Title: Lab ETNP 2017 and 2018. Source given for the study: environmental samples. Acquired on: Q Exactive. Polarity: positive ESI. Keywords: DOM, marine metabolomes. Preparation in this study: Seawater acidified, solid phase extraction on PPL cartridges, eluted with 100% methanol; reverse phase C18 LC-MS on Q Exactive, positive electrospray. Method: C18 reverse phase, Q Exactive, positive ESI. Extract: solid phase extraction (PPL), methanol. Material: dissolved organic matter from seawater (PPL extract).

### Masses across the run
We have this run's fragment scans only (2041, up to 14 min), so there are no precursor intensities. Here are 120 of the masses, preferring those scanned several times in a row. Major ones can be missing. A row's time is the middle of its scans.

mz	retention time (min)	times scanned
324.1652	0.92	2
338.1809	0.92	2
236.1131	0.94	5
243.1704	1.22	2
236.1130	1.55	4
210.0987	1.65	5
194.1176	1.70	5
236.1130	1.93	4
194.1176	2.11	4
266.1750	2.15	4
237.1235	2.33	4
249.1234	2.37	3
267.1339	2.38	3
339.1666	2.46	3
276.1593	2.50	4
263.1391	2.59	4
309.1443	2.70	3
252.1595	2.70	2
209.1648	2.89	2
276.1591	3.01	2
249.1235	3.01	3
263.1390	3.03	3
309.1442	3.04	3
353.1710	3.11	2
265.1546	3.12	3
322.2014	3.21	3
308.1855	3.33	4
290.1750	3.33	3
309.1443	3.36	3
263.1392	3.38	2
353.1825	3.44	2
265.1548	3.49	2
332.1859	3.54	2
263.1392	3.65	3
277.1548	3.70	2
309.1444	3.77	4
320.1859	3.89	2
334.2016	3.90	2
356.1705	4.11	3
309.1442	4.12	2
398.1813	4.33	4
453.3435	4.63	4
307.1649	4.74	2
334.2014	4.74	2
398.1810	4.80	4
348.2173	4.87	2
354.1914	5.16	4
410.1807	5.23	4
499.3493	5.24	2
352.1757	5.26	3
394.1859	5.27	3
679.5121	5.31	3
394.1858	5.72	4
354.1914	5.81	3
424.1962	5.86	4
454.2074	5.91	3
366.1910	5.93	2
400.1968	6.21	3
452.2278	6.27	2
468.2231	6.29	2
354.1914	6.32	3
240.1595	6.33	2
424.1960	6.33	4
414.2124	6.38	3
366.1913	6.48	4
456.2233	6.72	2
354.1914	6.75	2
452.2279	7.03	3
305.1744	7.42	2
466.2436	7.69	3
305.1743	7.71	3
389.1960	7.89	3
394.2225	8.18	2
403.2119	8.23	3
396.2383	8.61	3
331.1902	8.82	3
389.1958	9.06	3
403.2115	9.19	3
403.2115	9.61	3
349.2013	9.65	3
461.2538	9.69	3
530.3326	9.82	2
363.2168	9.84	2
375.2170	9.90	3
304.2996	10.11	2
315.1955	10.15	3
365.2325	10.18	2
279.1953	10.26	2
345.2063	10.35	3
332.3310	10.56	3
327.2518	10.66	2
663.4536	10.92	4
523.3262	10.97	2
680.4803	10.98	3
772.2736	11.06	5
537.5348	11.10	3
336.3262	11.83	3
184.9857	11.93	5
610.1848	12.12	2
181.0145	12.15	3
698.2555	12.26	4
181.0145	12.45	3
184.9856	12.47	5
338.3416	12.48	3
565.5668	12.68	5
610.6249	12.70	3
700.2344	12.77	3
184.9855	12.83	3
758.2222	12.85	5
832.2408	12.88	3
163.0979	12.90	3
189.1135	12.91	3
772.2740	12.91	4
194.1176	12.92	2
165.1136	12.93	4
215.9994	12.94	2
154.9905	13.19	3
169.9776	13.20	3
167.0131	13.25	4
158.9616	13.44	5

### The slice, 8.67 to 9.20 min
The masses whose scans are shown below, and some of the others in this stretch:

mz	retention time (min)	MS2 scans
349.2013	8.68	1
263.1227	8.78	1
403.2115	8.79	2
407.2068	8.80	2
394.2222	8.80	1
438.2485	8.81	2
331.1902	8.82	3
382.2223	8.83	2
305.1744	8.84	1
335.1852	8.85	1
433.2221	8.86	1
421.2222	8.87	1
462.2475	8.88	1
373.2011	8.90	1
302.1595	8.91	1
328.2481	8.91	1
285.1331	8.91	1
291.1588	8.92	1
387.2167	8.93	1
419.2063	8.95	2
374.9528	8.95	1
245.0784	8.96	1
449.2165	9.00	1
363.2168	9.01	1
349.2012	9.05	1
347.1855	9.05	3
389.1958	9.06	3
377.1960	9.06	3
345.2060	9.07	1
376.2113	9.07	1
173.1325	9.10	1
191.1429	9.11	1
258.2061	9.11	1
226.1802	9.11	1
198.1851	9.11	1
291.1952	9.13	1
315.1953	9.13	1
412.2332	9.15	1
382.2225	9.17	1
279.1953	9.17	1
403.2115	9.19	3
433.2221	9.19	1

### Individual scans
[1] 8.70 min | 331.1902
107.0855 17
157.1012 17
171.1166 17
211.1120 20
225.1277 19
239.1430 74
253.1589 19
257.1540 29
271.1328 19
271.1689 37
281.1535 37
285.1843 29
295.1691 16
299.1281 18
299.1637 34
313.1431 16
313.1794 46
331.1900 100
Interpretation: Ion formula C20H27O4+; adduct and structure open.
Fragment ions: m/z 107.0855 C8H11+; m/z 157.1012 C12H13+; m/z 171.1166 C13H15+; m/z 211.1120 C15H15O+; m/z 225.1277 C16H17O+; m/z 239.1430 C17H19O+ (C3H8O3 lost); m/z 253.1589 C18H21O+ (C2H6O3 lost); m/z 257.1540 C17H21O2+ (C3H6O2 lost); m/z 271.1328 C17H19O3+ (C3H8O lost); m/z 271.1689 C18H23O2+ (C2H4O2 lost); m/z 281.1535 C19H21O2+; m/z 285.1843 C19H25O2+ (CH2O2 lost); m/z 295.1691 C20H23O2+ (2 H2O lost); m/z 299.1637 C19H23O3+ (CH4O lost); m/z 313.1794 C20H25O3+ (H2O lost); m/z 331.1900 C20H27O4+ precursor

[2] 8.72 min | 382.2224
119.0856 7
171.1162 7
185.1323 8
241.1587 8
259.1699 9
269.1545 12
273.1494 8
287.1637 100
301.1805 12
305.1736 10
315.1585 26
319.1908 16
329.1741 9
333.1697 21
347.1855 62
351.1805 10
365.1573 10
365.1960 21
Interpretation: Ion C20H32NO6+, likely [M+NH4]+ of C20H28O6; structure open.
Fragment ions: m/z 119.0856 C9H11+; m/z 171.1162 C13H15+; m/z 185.1323 C14H17+; m/z 241.1587 C17H21O+; m/z 259.1699 C17H23O2+; m/z 269.1545 C18H21O2+; m/z 273.1494 C17H21O3+; m/z 287.1637 C18H23O3+; m/z 301.1805 C19H25O3+; m/z 315.1585 C19H23O4+; m/z 319.1908 C19H27O4+ (CH5NO2 lost); m/z 329.1741 C20H25O4+ (2 H2O + NH3 lost); m/z 333.1697 C19H25O5+; m/z 347.1855 C20H27O5+ (H2O + NH3 lost); m/z 351.1805 C19H27O6+ (CH5N lost); m/z 365.1960 C20H29O6+ (NH3 lost)

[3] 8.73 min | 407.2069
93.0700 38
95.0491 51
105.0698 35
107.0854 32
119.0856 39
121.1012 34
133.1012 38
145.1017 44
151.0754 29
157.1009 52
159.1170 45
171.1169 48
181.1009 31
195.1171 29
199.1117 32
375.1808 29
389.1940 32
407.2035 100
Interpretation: Ion C22H31O7+, likely [M+H]+ of C22H30O7; structure open.
Fragment ions: m/z 93.0700 C7H9+; m/z 95.0491 C6H7O+; m/z 105.0698 C8H9+; m/z 107.0854 C8H11+; m/z 119.0856 C9H11+; m/z 121.1012 C9H13+; m/z 133.1012 C10H13+; m/z 145.1017 C11H13+; m/z 151.0754 C9H11O2+; m/z 157.1009 C12H13+; m/z 159.1170 C12H15+; m/z 171.1169 C13H15+; m/z 181.1009 C14H13+; m/z 195.1171 C15H15+; m/z 199.1117 C14H15O+; m/z 375.1808 C21H27O6+ (CH4O lost); m/z 407.2035 C22H31O7+ precursor

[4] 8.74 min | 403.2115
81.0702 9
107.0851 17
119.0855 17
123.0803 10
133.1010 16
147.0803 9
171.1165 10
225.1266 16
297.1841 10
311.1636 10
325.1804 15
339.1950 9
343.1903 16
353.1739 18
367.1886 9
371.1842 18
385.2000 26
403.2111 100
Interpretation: Ion formula C23H31O6+; adduct and structure open.
Fragment ions: m/z 81.0702 C6H9+; m/z 107.0851 C8H11+; m/z 119.0855 C9H11+; m/z 123.0803 C8H11O+; m/z 133.1010 C10H13+; m/z 147.0803 C10H11O+; m/z 171.1165 C13H15+; m/z 225.1266 C16H17O+; m/z 297.1841 C20H25O2+; m/z 311.1636 C20H23O3+ (C3H8O3 lost); m/z 325.1804 C21H25O3+ (C2H6O3 lost); m/z 339.1950 C22H27O3+ (CH2O2 + H2O lost); m/z 343.1903 C21H27O4+ (C2H4O2 lost); m/z 353.1739 C22H25O4+; m/z 371.1842 C22H27O5+ (CH4O lost); m/z 385.2000 C23H29O5+ (H2O lost); m/z 403.2111 C23H31O6+ precursor

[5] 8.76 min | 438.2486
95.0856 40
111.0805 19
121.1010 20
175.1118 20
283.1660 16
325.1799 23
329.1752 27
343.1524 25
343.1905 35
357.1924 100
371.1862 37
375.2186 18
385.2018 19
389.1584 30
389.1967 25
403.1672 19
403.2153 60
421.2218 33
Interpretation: Ion formula C23H36NO7+; adduct and structure open.
Fragment ions: m/z 95.0856 C7H11+; m/z 111.0805 C7H11O+; m/z 121.1010 C9H13+; m/z 175.1118 C12H15O+; m/z 325.1799 C21H25O3+; m/z 329.1752 C20H25O4+; m/z 343.1905 C21H27O4+; m/z 357.1924 C21H27NO4+•; m/z 371.1862 C22H27O5+; m/z 385.2018 C23H29O5+ (2 H2O + NH3 lost); m/z 389.1967 C22H29O6+; m/z 421.2218 C23H33O7+ (NH3 lost)

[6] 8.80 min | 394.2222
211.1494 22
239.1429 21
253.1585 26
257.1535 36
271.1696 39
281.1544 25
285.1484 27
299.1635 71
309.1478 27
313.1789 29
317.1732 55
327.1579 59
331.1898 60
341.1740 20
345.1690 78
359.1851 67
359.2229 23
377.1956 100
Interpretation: Ion C21H32NO6+, likely [M+NH4]+ of C21H28O6; structure open.
Fragment ions: m/z 253.1585 C18H21O+; m/z 257.1535 C17H21O2+; m/z 271.1696 C18H23O2+; m/z 281.1544 C19H21O2+; m/z 285.1484 C18H21O3+; m/z 299.1635 C19H23O3+; m/z 309.1478 C20H21O3+; m/z 313.1789 C20H25O3+; m/z 331.1898 C20H27O4+ (CH5NO2 lost); m/z 341.1740 C21H25O4+ (2 H2O + NH3 lost); m/z 345.1690 C20H25O5+; m/z 359.1851 C21H27O5+ (H2O + NH3 lost); m/z 377.1956 C21H29O6+ (NH3 lost)

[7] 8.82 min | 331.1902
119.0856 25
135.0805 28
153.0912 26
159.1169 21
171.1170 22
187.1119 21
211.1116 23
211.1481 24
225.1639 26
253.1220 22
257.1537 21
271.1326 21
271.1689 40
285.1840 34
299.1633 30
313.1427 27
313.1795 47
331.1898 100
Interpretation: Ion formula C20H27O4+; adduct and structure open.
Fragment ions: m/z 119.0856 C9H11+; m/z 135.0805 C9H11O+; m/z 153.0912 C9H13O2+; m/z 159.1169 C12H15+; m/z 171.1170 C13H15+; m/z 187.1119 C13H15O+; m/z 211.1116 C15H15O+; m/z 211.1481 C16H19+; m/z 225.1639 C17H21+; m/z 253.1220 C17H17O2+; m/z 257.1537 C17H21O2+ (C3H6O2 lost); m/z 271.1326 C17H19O3+ (C3H8O lost); m/z 271.1689 C18H23O2+ (C2H4O2 lost); m/z 285.1840 C19H25O2+ (CH2O2 lost); m/z 299.1633 C19H23O3+ (CH4O lost); m/z 313.1795 C20H25O3+ (H2O lost); m/z 331.1898 C20H27O4+ precursor

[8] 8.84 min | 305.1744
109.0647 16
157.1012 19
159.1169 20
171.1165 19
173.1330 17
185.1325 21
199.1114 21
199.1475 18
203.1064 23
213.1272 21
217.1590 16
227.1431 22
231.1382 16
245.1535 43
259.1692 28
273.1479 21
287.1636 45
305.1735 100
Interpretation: Ion formula C18H25O4+; adduct and structure open.
Fragment ions: m/z 109.0647 C7H9O+; m/z 157.1012 C12H13+; m/z 159.1169 C12H15+; m/z 171.1165 C13H15+; m/z 173.1330 C13H17+; m/z 185.1325 C14H17+; m/z 199.1114 C14H15O+; m/z 199.1475 C15H19+; m/z 203.1064 C13H15O2+; m/z 213.1272 C15H17O+ (C3H8O3 lost); m/z 217.1590 C15H21O+ (C3H4O3 lost); m/z 227.1431 C16H19O+ (C2H6O3 lost); m/z 231.1382 C15H19O2+ (C3H6O2 lost); m/z 245.1535 C16H21O2+ (C2H4O2 lost); m/z 259.1692 C17H23O2+ (CH2O2 lost); m/z 273.1479 C17H21O3+ (CH4O lost); m/z 287.1636 C18H23O3+ (H2O lost); m/z 305.1735 C18H25O4+ precursor

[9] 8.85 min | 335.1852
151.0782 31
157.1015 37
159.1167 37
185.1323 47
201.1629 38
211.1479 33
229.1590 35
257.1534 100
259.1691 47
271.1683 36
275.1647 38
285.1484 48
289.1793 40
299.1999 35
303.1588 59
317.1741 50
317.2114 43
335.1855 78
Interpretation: Ion formula C19H27O5+; adduct and structure open.
Fragment ions: m/z 157.1015 C12H13+; m/z 159.1167 C12H15+; m/z 185.1323 C14H17+; m/z 201.1629 C15H21+; m/z 211.1479 C16H19+; m/z 229.1590 C16H21O+; m/z 257.1534 C17H21O2+ (C2H6O3 lost); m/z 259.1691 C17H23O2+ (C2H4O3 lost); m/z 271.1683 C18H23O2+ (CH2O2 + H2O lost); m/z 275.1647 C17H23O3+ (C2H4O2 lost); m/z 285.1484 C18H21O3+; m/z 289.1793 C18H25O3+ (CH2O2 lost); m/z 303.1588 C18H23O4+ (CH4O lost); m/z 317.1741 C19H25O4+ (H2O lost); m/z 335.1855 C19H27O5+ precursor

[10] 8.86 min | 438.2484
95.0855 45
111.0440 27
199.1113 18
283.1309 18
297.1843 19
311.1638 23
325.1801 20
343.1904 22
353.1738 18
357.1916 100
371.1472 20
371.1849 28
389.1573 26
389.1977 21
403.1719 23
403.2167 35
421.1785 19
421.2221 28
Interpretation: Ion C23H36NO7+, likely [M+NH4]+ of C23H32O7; structure open.
Fragment ions: m/z 95.0855 C7H11+; m/z 111.0440 C6H7O2+; m/z 199.1113 C14H15O+; m/z 297.1843 C20H25O2+; m/z 311.1638 C20H23O3+; m/z 325.1801 C21H25O3+; m/z 343.1904 C21H27O4+; m/z 353.1738 C22H25O4+; m/z 357.1916 C18H29O7+ (C5H7N lost); m/z 371.1849 C22H27O5+; m/z 421.2221 C23H33O7+ (NH3 lost)

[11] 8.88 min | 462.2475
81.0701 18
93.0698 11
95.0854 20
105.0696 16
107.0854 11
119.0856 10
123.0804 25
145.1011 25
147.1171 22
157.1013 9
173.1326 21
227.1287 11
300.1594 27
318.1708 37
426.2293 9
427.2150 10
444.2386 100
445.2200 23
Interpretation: Ion formula C25H36NO7+; adduct and structure open.
Fragment ions: m/z 81.0701 C6H9+; m/z 93.0698 C7H9+; m/z 95.0854 C7H11+; m/z 105.0696 C8H9+; m/z 107.0854 C8H11+; m/z 119.0856 C9H11+; m/z 123.0804 C8H11O+; m/z 145.1011 C11H13+; m/z 147.1171 C11H15+; m/z 157.1013 C12H13+; m/z 173.1326 C13H17+; m/z 227.1287 C12H19O4+; m/z 300.1594 C18H22NO3+; m/z 318.1708 C18H24NO4+; m/z 444.2386 C25H34NO6+ (H2O lost)

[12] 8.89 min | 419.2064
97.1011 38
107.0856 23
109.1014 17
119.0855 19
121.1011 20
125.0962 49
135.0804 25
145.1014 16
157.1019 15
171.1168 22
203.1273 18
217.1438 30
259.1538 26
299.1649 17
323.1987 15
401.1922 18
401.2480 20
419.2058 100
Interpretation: Best ion formula, uncertain: C23H31O7+.
Fragment ions: m/z 97.1011 C7H13+; m/z 107.0856 C8H11+; m/z 109.1014 C8H13+; m/z 119.0855 C9H11+; m/z 121.1011 C9H13+; m/z 125.0962 C8H13O+; m/z 135.0804 C9H11O+; m/z 145.1014 C11H13+; m/z 157.1019 C12H13+; m/z 171.1168 C13H15+; m/z 203.1273 C10H19O4+; m/z 217.1438 C11H21O4+; m/z 259.1538 C13H23O5+; m/z 299.1649 C19H23O3+; m/z 419.2058 C23H31O7+ precursor

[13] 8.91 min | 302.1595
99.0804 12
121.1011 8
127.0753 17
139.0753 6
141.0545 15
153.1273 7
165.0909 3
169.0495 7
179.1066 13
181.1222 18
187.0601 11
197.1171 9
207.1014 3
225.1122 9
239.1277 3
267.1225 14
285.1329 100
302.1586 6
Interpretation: Ion C14H24NO6+, likely [M+NH4]+ of C14H20O6; structure open.
Fragment ions: m/z 99.0804 C6H11O+; m/z 121.1011 C9H13+; m/z 127.0753 C7H11O2+; m/z 139.0753 C8H11O2+; m/z 141.0545 C7H9O3+; m/z 153.1273 C10H17O+; m/z 169.0495 C8H9O4+; m/z 179.1066 C11H15O2+; m/z 181.1222 C11H17O2+; m/z 187.0601 C8H11O5+; m/z 197.1171 C11H17O3+; m/z 225.1122 C12H17O4+ (C2H7NO2 lost); m/z 267.1225 C14H19O5+ (H2O + NH3 lost); m/z 285.1329 C14H21O6+ (NH3 lost); m/z 302.1586 C14H24NO6+ precursor

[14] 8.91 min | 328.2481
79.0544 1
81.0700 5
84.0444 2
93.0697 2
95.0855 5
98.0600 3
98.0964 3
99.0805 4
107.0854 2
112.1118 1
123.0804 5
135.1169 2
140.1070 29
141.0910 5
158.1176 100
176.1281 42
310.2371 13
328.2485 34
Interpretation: Level 3: C18H33NO4 | [M+H]+ | CC1CCCCCCCC(=O)NC(CC(C)C)C(O)CC(=O)O1 or isomer.
Fragment ions: m/z 107.0854 C8H11+; m/z 112.1118 C7H14N+; m/z 123.0804 C8H11O+; m/z 135.1169 C10H15+; m/z 140.1070 C8H14NO+; m/z 158.1176 C8H16NO2+; m/z 176.1281 C8H18NO3+; m/z 310.2371 C18H32NO3+ (H2O lost); m/z 328.2485 C18H34NO4+ precursor

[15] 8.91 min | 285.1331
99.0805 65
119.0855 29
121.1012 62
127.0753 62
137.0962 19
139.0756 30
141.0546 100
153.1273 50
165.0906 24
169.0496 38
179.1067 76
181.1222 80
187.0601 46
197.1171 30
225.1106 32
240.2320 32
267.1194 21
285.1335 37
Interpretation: Appears at about the same time as scan 13, and the two masses fit one molecule, C14H20O6, as [M+NH4]+ there and [M+H]+ here. The ion is then C14H21O6+.
Fragment ions: m/z 99.0805 C6H11O+; m/z 119.0855 C9H11+; m/z 121.1012 C9H13+; m/z 127.0753 C7H11O2+; m/z 137.0962 C9H13O+; m/z 139.0756 C8H11O2+; m/z 141.0546 C7H9O3+; m/z 153.1273 C10H17O+; m/z 165.0906 C10H13O2+; m/z 169.0496 C8H9O4+; m/z 179.1067 C11H15O2+; m/z 181.1222 C11H17O2+; m/z 187.0601 C8H11O5+ (C6H10O lost); m/z 197.1171 C11H17O3+ (C3H4O3 lost); m/z 285.1335 C14H21O6+ precursor

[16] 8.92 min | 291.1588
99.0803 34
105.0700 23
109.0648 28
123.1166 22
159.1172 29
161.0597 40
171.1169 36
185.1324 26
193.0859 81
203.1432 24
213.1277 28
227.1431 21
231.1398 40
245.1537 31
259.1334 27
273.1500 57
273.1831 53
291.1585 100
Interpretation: Ion formula C17H23O4+; adduct and structure open.
Fragment ions: m/z 99.0803 C6H11O+; m/z 105.0700 C8H9+; m/z 109.0648 C7H9O+; m/z 123.1166 C9H15+; m/z 159.1172 C12H15+; m/z 161.0597 C10H9O2+; m/z 171.1169 C13H15+; m/z 185.1324 C14H17+; m/z 193.0859 C11H13O3+ (C6H10O lost); m/z 203.1432 C14H19O+ (C3H4O3 lost); m/z 213.1277 C15H17O+ (C2H6O3 lost); m/z 227.1431 C16H19O+ (CH2O2 + H2O lost); m/z 245.1537 C16H21O2+ (CH2O2 lost); m/z 259.1334 C16H19O3+ (CH4O lost); m/z 291.1585 C17H23O4+ precursor

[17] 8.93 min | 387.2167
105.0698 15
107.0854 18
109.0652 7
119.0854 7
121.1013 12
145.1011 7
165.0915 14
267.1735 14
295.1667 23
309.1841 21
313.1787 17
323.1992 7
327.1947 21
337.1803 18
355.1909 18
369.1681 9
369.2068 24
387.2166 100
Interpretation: Ion formula C23H31O5+; adduct and structure open.
Fragment ions: m/z 105.0698 C8H9+; m/z 107.0854 C8H11+; m/z 109.0652 C7H9O+; m/z 119.0854 C9H11+; m/z 121.1013 C9H13+; m/z 145.1011 C11H13+; m/z 165.0915 C10H13O2+; m/z 267.1735 C19H23O+; m/z 309.1841 C21H25O2+ (C2H6O3 lost); m/z 327.1947 C21H27O3+ (C2H4O2 lost); m/z 337.1803 C22H25O3+; m/z 355.1909 C22H27O4+ (CH4O lost); m/z 369.2068 C23H29O4+ (H2O lost); m/z 387.2166 C23H31O5+ precursor

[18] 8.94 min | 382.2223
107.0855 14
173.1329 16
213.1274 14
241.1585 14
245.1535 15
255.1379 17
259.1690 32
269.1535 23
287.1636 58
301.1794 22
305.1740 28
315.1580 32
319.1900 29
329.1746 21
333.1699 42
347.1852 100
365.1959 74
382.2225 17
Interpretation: Ion C20H32NO6+, likely [M+NH4]+ of C20H28O6; structure open.
Fragment ions: m/z 107.0855 C8H11+; m/z 173.1329 C13H17+; m/z 241.1585 C17H21O+; m/z 245.1535 C16H21O2+; m/z 255.1379 C17H19O2+; m/z 259.1690 C17H23O2+; m/z 269.1535 C18H21O2+; m/z 287.1636 C18H23O3+; m/z 301.1794 C19H25O3+; m/z 305.1740 C18H25O4+ (C2H7NO2 lost); m/z 315.1580 C19H23O4+; m/z 319.1900 C19H27O4+ (CH5NO2 lost); m/z 329.1746 C20H25O4+ (2 H2O + NH3 lost); m/z 333.1699 C19H25O5+; m/z 347.1852 C20H27O5+ (H2O + NH3 lost); m/z 365.1959 C20H29O6+ (NH3 lost); m/z 382.2225 C20H32NO6+ precursor

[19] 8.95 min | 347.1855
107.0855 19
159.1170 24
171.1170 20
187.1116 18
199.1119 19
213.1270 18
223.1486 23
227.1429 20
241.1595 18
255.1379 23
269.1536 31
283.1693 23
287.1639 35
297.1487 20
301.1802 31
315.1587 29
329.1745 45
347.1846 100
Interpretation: Ion formula C20H27O5+; adduct and structure open.
Fragment ions: m/z 107.0855 C8H11+; m/z 159.1170 C12H15+; m/z 171.1170 C13H15+; m/z 187.1116 C13H15O+; m/z 199.1119 C14H15O+; m/z 213.1270 C15H17O+; m/z 223.1486 C17H19+; m/z 227.1429 C16H19O+; m/z 241.1595 C17H21O+; m/z 255.1379 C17H19O2+ (C3H8O3 lost); m/z 269.1536 C18H21O2+ (C2H6O3 lost); m/z 283.1693 C19H23O2+ (CH2O2 + H2O lost); m/z 287.1639 C18H23O3+ (C2H4O2 lost); m/z 297.1487 C19H21O3+; m/z 301.1802 C19H25O3+ (CH2O2 lost); m/z 315.1587 C19H23O4+ (CH4O lost); m/z 329.1745 C20H25O4+ (H2O lost); m/z 347.1846 C20H27O5+ precursor

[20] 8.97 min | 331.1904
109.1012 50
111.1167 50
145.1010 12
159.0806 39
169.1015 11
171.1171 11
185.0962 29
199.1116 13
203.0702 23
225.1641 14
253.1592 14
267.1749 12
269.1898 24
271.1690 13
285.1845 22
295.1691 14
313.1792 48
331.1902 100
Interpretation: Ion formula C20H27O4+; adduct and structure open.
Fragment ions: m/z 109.1012 C8H13+; m/z 111.1167 C8H15+; m/z 145.1010 C11H13+; m/z 159.0806 C11H11O+; m/z 169.1015 C13H13+; m/z 171.1171 C13H15+; m/z 185.0962 C13H13O+; m/z 199.1116 C14H15O+; m/z 203.0702 C12H11O3+; m/z 225.1641 C17H21+; m/z 253.1592 C18H21O+ (C2H6O3 lost); m/z 267.1749 C19H23O+ (CH2O2 + H2O lost); m/z 269.1898 C19H25O+ (CH2O3 lost); m/z 271.1690 C18H23O2+ (C2H4O2 lost); m/z 285.1845 C19H25O2+ (CH2O2 lost); m/z 295.1691 C20H23O2+ (2 H2O lost); m/z 313.1792 C20H25O3+ (H2O lost); m/z 331.1902 C20H27O4+ precursor

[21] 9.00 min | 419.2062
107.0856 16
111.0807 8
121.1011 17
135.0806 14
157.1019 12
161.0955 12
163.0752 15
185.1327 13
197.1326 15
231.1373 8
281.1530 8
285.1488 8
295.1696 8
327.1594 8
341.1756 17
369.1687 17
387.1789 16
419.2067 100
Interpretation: Ion formula C23H31O7+; adduct and structure open.
Fragment ions: m/z 107.0856 C8H11+; m/z 111.0807 C7H11O+; m/z 121.1011 C9H13+; m/z 135.0806 C9H11O+; m/z 157.1019 C12H13+; m/z 161.0955 C11H13O+; m/z 163.0752 C10H11O2+; m/z 185.1327 C14H17+; m/z 197.1326 C15H17+; m/z 231.1373 C15H19O2+; m/z 281.1530 C19H21O2+; m/z 285.1488 C18H21O3+; m/z 295.1696 C20H23O2+; m/z 327.1594 C20H23O4+ (C3H8O3 lost); m/z 341.1756 C21H25O4+ (C2H6O3 lost); m/z 369.1687 C22H25O5+; m/z 387.1789 C22H27O6+ (CH4O lost); m/z 419.2067 C23H31O7+ precursor

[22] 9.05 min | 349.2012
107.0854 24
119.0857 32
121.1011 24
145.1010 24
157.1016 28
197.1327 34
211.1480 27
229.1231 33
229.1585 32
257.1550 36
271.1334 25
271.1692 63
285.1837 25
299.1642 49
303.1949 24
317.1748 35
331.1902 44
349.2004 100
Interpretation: Ion formula C20H29O5+; adduct and structure open.
Fragment ions: m/z 107.0854 C8H11+; m/z 119.0857 C9H11+; m/z 121.1011 C9H13+; m/z 145.1010 C11H13+; m/z 157.1016 C12H13+; m/z 197.1327 C15H17+; m/z 211.1480 C16H19+; m/z 229.1231 C15H17O2+; m/z 229.1585 C16H21O+; m/z 271.1334 C17H19O3+; m/z 271.1692 C18H23O2+ (C2H6O3 lost); m/z 299.1642 C19H23O3+; m/z 303.1949 C19H27O3+ (CH2O2 lost); m/z 317.1748 C19H25O4+ (CH4O lost); m/z 331.1902 C20H27O4+ (H2O lost); m/z 349.2004 C20H29O5+ precursor

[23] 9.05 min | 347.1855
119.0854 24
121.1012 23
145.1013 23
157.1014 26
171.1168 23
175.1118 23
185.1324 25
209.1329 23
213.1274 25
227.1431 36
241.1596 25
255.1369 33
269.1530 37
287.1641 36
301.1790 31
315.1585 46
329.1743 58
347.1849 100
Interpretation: Ion formula C20H27O5+; adduct and structure open.
Fragment ions: m/z 119.0854 C9H11+; m/z 121.1012 C9H13+; m/z 145.1013 C11H13+; m/z 157.1014 C12H13+; m/z 171.1168 C13H15+; m/z 175.1118 C12H15O+; m/z 185.1324 C14H17+; m/z 209.1329 C16H17+; m/z 213.1274 C15H17O+; m/z 227.1431 C16H19O+; m/z 241.1596 C17H21O+; m/z 269.1530 C18H21O2+ (C2H6O3 lost); m/z 287.1641 C18H23O3+ (C2H4O2 lost); m/z 301.1790 C19H25O3+ (CH2O2 lost); m/z 315.1585 C19H23O4+ (CH4O lost); m/z 329.1743 C20H25O4+ (H2O lost); m/z 347.1849 C20H27O5+ precursor

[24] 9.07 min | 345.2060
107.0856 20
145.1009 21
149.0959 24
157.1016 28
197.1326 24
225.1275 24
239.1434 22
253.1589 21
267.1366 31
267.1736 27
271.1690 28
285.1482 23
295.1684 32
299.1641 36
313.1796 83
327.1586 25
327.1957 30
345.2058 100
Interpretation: Ion formula C21H29O4+; adduct and structure open.
Fragment ions: m/z 107.0856 C8H11+; m/z 145.1009 C11H13+; m/z 149.0959 C10H13O+; m/z 157.1016 C12H13+; m/z 197.1326 C15H17+; m/z 225.1275 C16H17O+; m/z 239.1434 C17H19O+; m/z 253.1589 C18H21O+ (C3H8O3 lost); m/z 267.1736 C19H23O+ (C2H6O3 lost); m/z 271.1690 C18H23O2+ (C3H6O2 lost); m/z 285.1482 C18H21O3+ (C3H8O lost); m/z 295.1684 C20H23O2+; m/z 299.1641 C19H23O3+ (C2H6O lost); m/z 313.1796 C20H25O3+ (CH4O lost); m/z 327.1957 C21H27O3+ (H2O lost); m/z 345.2058 C21H29O4+ precursor

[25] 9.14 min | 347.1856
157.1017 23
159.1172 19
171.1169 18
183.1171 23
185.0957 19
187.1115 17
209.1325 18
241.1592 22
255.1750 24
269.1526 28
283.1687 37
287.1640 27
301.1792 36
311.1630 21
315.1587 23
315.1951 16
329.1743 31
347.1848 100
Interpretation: Ion formula C20H27O5+; adduct and structure open.
Fragment ions: m/z 157.1017 C12H13+; m/z 159.1172 C12H15+; m/z 171.1169 C13H15+; m/z 183.1171 C14H15+; m/z 185.0957 C13H13O+; m/z 187.1115 C13H15O+; m/z 209.1325 C16H17+; m/z 241.1592 C17H21O+; m/z 255.1750 C18H23O+ (C2H4O4 lost); m/z 269.1526 C18H21O2+ (C2H6O3 lost); m/z 283.1687 C19H23O2+ (CH2O2 + H2O lost); m/z 287.1640 C18H23O3+ (C2H4O2 lost); m/z 301.1792 C19H25O3+ (CH2O2 lost); m/z 315.1587 C19H23O4+ (CH4O lost); m/z 329.1743 C20H25O4+ (H2O lost); m/z 347.1848 C20H27O5+ precursor

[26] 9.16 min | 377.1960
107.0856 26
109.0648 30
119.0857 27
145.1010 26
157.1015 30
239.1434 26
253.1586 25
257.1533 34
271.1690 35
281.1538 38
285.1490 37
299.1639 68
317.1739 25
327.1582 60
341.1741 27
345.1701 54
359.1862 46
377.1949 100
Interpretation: Ion formula C21H29O6+; adduct and structure open.
Fragment ions: m/z 107.0856 C8H11+; m/z 109.0648 C7H9O+; m/z 119.0857 C9H11+; m/z 145.1010 C11H13+; m/z 157.1015 C12H13+; m/z 239.1434 C17H19O+; m/z 253.1586 C18H21O+; m/z 257.1533 C17H21O2+; m/z 271.1690 C18H23O2+; m/z 281.1538 C19H21O2+; m/z 285.1490 C18H21O3+ (C3H8O3 lost); m/z 299.1639 C19H23O3+ (C2H6O3 lost); m/z 317.1739 C19H25O4+ (C2H4O2 lost); m/z 327.1582 C20H23O4+; m/z 341.1741 C21H25O4+ (2 H2O lost); m/z 345.1701 C20H25O5+ (CH4O lost); m/z 359.1862 C21H27O5+ (H2O lost); m/z 377.1949 C21H29O6+ precursor

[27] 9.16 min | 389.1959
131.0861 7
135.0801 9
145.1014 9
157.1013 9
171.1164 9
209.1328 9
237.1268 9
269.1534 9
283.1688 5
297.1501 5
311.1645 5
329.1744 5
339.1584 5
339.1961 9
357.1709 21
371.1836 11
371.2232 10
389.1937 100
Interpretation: Ion formula C22H29O6+; adduct and structure open.
Fragment ions: m/z 131.0861 C10H11+; m/z 135.0801 C9H11O+; m/z 145.1014 C11H13+; m/z 157.1013 C12H13+; m/z 171.1164 C13H15+; m/z 209.1328 C16H17+; m/z 237.1268 C17H17O+; m/z 269.1534 C18H21O2+; m/z 283.1688 C19H23O2+; m/z 311.1645 C20H23O3+ (C2H6O3 lost); m/z 329.1744 C20H25O4+ (C2H4O2 lost); m/z 339.1584 C21H23O4+; m/z 389.1937 C22H29O6+ precursor

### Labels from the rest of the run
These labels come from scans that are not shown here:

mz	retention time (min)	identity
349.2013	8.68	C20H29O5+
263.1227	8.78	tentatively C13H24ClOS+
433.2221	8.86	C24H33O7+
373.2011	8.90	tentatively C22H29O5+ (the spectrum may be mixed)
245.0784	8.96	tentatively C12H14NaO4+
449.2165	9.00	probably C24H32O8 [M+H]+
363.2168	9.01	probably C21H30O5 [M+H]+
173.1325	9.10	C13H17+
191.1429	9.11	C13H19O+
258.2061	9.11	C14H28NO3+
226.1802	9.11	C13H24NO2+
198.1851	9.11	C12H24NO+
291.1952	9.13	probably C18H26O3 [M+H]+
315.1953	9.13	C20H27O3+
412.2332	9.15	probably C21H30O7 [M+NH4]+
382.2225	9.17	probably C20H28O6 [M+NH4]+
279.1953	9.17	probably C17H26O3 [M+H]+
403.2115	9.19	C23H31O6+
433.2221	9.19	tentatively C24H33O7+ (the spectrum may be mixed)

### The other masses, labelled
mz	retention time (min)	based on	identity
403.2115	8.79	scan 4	C23H31O6+
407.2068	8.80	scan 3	probably C22H30O7 [M+H]+
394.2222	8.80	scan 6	probably C21H28O6 [M+NH4]+
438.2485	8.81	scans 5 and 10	probably C23H32O7 [M+NH4]+
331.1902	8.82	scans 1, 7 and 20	C20H27O4+
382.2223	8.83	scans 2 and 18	probably C20H28O6 [M+NH4]+
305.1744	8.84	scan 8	C18H25O4+
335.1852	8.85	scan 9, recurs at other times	C19H27O5+ (perhaps background, or a peak's tail)
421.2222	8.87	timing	probably [M+H]+ of the molecule that gives 438.2485 (C23H32O7)
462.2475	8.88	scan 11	C25H36NO7+
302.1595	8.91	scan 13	probably C14H20O6 [M+NH4]+
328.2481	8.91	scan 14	tentatively CC(C)CC1NC(=O)CCCCCCCC(C)OC(=O)CC1O or an isomer, C18H33NO4 [M+H]+
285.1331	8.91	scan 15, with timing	probably [M+H]+ of the molecule that gives 302.1595 (C14H20O6)
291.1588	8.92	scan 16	C17H23O4+
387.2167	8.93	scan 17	C23H31O5+
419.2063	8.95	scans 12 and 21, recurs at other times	tentatively C23H31O7+ (perhaps background, or a peak's tail)
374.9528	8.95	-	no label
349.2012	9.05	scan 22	C20H29O5+
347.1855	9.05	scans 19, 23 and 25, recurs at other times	C20H27O5+ (perhaps background, or a peak's tail)
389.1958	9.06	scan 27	C22H29O6+
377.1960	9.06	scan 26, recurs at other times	C21H29O6+ (perhaps background, or a peak's tail)
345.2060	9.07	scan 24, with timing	probably [M+H-H2O]+ of the molecule that gives 363.2168 (C21H30O5)
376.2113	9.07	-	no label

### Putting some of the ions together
- At 8.81 min, 2 masses probably come from one molecule, C23H32O7: 438.2485 [M+NH4]+ and 421.2222 [M+H]+.
- At 8.91 min, 2 masses probably come from one molecule, C14H20O6: 302.1595 [M+NH4]+ and 285.1331 [M+H]+.
- At 9.01 min, 2 masses probably come from one molecule, C21H30O5: 363.2168 [M+H]+ and 345.2060 [M+H-H2O]+.